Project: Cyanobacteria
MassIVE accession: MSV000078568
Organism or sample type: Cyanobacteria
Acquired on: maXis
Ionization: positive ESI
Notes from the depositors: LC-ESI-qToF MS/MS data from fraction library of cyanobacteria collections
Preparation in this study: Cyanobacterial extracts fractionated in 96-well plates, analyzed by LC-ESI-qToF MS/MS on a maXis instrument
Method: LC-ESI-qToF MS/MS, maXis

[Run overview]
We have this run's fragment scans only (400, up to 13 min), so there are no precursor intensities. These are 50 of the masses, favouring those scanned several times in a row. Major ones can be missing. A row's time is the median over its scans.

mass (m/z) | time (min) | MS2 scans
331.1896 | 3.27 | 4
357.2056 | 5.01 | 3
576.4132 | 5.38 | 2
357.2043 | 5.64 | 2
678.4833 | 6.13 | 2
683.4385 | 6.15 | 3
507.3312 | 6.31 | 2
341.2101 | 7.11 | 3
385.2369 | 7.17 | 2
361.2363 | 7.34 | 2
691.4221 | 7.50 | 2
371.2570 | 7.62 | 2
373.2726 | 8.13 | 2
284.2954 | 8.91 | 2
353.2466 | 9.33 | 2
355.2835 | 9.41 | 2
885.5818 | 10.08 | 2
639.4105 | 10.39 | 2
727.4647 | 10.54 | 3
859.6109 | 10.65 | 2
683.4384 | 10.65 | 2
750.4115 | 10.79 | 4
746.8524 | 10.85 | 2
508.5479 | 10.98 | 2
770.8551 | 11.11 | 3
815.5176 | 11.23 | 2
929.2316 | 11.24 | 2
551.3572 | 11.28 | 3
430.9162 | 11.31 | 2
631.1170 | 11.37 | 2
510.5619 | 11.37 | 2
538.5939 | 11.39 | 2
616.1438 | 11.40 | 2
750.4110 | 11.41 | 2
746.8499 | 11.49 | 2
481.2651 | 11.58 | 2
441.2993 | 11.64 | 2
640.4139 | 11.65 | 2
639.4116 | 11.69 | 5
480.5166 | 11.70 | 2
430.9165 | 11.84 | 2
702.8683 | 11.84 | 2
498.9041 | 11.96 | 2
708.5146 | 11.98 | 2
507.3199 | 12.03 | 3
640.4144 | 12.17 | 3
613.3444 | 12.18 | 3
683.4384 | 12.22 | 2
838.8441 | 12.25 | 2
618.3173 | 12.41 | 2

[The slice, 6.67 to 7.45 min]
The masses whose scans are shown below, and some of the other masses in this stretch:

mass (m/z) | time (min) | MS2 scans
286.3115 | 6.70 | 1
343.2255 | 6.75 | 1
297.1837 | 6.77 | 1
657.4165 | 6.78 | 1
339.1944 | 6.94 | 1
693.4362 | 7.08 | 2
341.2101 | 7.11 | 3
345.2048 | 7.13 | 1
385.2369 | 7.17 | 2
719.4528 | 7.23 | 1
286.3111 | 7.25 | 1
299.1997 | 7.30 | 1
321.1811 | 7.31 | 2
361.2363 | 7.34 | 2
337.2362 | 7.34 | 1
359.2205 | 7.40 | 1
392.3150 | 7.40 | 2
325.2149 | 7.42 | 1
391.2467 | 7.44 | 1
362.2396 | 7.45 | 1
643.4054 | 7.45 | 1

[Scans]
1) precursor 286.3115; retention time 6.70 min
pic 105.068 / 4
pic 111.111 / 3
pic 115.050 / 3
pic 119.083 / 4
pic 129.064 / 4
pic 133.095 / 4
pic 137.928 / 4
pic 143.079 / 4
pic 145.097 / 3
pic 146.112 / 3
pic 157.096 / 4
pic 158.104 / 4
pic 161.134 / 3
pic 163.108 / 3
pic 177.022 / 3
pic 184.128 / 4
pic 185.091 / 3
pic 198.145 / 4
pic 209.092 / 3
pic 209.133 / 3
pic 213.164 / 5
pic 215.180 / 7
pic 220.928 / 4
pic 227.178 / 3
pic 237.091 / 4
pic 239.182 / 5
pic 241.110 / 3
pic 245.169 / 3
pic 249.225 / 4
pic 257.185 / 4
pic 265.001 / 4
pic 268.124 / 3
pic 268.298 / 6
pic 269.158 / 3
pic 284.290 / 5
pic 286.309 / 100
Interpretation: Tentative composition C18H40NO+. This scan alone may not settle the call.

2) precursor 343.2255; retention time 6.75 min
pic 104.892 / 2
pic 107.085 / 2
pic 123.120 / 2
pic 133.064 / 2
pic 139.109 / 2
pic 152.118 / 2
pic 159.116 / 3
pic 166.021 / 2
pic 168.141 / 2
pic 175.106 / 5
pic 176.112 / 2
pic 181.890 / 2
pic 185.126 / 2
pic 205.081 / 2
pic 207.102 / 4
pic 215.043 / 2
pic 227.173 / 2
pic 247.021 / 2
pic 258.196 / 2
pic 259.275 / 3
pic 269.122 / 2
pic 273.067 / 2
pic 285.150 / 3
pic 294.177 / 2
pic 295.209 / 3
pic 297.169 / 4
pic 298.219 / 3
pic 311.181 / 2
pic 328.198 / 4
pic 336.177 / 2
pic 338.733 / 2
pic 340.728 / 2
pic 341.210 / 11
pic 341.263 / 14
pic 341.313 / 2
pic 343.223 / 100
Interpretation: Tentative composition C20H32NaO3+. Another ion of the same compound would help confirm this.

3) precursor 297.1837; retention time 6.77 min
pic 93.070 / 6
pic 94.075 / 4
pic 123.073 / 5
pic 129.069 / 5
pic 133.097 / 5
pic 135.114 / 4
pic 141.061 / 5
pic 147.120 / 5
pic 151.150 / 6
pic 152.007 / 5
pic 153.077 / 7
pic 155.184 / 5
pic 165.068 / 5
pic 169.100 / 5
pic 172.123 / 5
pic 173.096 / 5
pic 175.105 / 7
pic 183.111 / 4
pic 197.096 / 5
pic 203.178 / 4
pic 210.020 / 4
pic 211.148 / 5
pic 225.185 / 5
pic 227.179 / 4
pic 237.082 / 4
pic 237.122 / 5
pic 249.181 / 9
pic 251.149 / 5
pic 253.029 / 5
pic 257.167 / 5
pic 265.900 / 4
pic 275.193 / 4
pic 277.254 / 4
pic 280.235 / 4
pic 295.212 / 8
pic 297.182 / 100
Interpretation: Tentative composition C18H26NaO2+. Another ion of the same compound would help confirm this.

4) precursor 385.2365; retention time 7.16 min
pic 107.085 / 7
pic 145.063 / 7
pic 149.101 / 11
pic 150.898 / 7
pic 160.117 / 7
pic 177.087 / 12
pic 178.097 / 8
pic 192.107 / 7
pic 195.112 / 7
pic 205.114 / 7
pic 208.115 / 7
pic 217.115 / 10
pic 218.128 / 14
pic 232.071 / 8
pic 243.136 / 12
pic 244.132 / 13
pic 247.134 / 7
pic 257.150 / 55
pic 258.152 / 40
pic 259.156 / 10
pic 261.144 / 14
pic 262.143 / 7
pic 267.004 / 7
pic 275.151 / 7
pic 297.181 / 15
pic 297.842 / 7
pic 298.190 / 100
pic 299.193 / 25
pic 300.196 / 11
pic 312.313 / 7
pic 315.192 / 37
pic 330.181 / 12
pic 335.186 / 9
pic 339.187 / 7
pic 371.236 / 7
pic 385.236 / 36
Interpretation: Tentative composition C22H34NaO4+. This scan alone may not settle the call. Estimated probability 0.67.
Peaks: m/z 177.087 C9H14NaO2+; m/z 247.134 C15H19O3+; m/z 257.150 C15H22NaO2+; m/z 261.144 C14H22NaO3+; m/z 297.181 C18H26NaO2+; m/z 385.236 C22H34NaO4+ precursor

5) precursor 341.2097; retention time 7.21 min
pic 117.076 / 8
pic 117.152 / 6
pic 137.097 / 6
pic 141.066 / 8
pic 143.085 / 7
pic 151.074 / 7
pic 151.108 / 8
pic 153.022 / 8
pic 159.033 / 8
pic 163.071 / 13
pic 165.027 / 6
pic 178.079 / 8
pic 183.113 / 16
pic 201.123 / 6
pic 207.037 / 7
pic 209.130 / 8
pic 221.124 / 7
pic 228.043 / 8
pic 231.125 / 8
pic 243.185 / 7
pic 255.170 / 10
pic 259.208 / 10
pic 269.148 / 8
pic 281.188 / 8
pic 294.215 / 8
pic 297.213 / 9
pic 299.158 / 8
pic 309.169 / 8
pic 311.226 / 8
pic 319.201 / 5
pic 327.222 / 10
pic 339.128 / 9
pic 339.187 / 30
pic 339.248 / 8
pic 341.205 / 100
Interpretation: Tentative composition C20H30NaO3+. Another ion of the same compound would help confirm this.

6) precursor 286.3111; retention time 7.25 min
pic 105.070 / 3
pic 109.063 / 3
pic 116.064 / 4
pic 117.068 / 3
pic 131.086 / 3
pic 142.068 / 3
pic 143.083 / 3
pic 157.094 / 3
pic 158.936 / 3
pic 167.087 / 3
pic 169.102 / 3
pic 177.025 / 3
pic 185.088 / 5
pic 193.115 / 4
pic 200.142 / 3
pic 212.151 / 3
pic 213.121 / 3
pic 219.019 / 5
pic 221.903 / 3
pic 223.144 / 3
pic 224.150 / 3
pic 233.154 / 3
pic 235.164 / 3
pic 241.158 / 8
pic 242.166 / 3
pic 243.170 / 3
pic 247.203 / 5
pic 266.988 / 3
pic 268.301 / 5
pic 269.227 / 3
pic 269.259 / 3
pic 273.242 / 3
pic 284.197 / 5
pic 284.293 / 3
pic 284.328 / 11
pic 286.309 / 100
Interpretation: Tentative composition C18H40NO+. This scan alone may not settle the call.

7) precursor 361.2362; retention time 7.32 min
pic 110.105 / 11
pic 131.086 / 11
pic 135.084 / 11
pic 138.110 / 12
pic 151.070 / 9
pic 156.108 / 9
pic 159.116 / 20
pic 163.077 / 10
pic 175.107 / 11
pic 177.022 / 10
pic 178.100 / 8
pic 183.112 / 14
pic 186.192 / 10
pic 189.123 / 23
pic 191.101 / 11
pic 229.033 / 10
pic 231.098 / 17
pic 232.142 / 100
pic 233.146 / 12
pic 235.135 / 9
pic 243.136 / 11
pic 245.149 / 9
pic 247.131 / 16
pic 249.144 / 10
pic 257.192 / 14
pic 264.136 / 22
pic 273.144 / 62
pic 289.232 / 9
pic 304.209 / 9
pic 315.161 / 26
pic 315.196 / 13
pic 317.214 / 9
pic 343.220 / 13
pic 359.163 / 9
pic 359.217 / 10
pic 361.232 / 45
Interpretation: Tentative composition C20H34NaO4+. This scan alone may not settle the call. Estimated probability 0.69.
Peaks: m/z 131.086 C10H11+; m/z 175.107 C10H16NaO+; m/z 189.123 C11H18NaO+; m/z 231.098 C12H16NaO3+; m/z 235.135 C14H19O3+; m/z 243.136 C14H20NaO2+; m/z 245.149 C14H22NaO2+; m/z 247.131 C13H20NaO3+; m/z 249.144 C13H22NaO3+; m/z 257.192 C18H25O+; m/z 273.144 C15H22NaO3+; m/z 315.196 C18H28NaO3+; m/z 361.232 C20H34NaO4+ precursor

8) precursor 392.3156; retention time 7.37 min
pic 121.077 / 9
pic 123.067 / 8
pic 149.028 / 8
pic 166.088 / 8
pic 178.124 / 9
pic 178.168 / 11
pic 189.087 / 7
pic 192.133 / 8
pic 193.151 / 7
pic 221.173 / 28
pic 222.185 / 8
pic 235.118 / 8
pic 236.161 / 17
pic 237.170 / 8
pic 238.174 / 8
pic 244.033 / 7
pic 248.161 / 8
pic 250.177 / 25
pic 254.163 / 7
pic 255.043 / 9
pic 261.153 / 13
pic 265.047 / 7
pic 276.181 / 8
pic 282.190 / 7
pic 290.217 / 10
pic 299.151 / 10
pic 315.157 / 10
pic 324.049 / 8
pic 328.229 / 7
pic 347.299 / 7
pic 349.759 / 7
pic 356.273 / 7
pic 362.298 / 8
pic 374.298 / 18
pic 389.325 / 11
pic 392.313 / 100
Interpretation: Tentative composition C24H42NO3+. This scan alone may not settle the call. Much of the strong signal is not assigned to this ion.

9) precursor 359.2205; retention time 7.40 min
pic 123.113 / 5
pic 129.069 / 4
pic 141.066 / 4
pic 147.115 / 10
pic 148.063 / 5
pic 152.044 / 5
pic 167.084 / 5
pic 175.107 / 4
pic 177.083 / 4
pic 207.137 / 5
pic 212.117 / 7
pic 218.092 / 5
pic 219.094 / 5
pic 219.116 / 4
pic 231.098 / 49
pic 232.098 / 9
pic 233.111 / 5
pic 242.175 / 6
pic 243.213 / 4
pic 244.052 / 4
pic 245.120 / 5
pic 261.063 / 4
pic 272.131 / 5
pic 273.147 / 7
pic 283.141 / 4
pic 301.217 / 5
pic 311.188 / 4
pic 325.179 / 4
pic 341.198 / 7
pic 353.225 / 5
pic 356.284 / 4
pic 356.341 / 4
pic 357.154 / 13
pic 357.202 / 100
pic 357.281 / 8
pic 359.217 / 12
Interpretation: Tentative composition C20H32NaO4+. This scan alone may not settle the call.

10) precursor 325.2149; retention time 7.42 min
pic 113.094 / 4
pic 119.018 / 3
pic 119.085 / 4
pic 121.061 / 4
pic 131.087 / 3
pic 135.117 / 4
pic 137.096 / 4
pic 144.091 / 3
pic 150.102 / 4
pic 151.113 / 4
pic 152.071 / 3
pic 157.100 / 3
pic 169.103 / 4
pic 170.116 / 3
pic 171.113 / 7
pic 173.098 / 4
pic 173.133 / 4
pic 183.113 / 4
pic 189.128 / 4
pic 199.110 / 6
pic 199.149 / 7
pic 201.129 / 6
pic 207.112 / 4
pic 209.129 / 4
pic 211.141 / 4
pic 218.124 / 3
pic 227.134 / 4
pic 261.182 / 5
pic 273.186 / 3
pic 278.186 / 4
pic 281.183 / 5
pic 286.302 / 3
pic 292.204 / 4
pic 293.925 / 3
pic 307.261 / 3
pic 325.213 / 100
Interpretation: Tentative composition C20H30NaO2+. Another ion of the same compound would help confirm this. Estimated probability 0.72.
Peaks: m/z 113.094 C7H13O+; m/z 119.085 C9H11+; m/z 121.061 C6H10NaO+; m/z 131.087 C10H11+; m/z 135.117 C10H15+; m/z 137.096 C9H13O+; m/z 151.113 C10H15O+; m/z 169.103 C13H13+; m/z 173.133 C13H17+; m/z 189.128 C13H17O+; m/z 199.149 C15H19+; m/z 201.129 C14H17O+; m/z 273.186 C18H25O2+; m/z 325.213 C20H30NaO2+ precursor

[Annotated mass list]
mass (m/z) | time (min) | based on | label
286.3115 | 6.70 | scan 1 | tentatively C18H40NO+
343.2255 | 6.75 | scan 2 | tentatively C20H32NaO3+
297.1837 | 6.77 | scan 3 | tentatively C18H26NaO2+
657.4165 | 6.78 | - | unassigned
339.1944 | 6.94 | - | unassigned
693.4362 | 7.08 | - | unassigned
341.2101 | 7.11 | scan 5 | tentatively C20H30NaO3+
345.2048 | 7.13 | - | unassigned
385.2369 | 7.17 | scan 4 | tentatively C22H34NaO4+
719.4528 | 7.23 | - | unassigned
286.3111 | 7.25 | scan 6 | tentatively C18H40NO+
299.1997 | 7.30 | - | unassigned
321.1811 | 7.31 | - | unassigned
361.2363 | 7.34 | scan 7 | tentatively C20H34NaO4+
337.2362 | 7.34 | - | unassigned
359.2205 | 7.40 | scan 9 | tentatively C20H32NaO4+
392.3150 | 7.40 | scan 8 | tentatively C24H42NO3+ (the spectrum may be mixed)
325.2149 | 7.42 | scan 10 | tentatively C20H30NaO2+
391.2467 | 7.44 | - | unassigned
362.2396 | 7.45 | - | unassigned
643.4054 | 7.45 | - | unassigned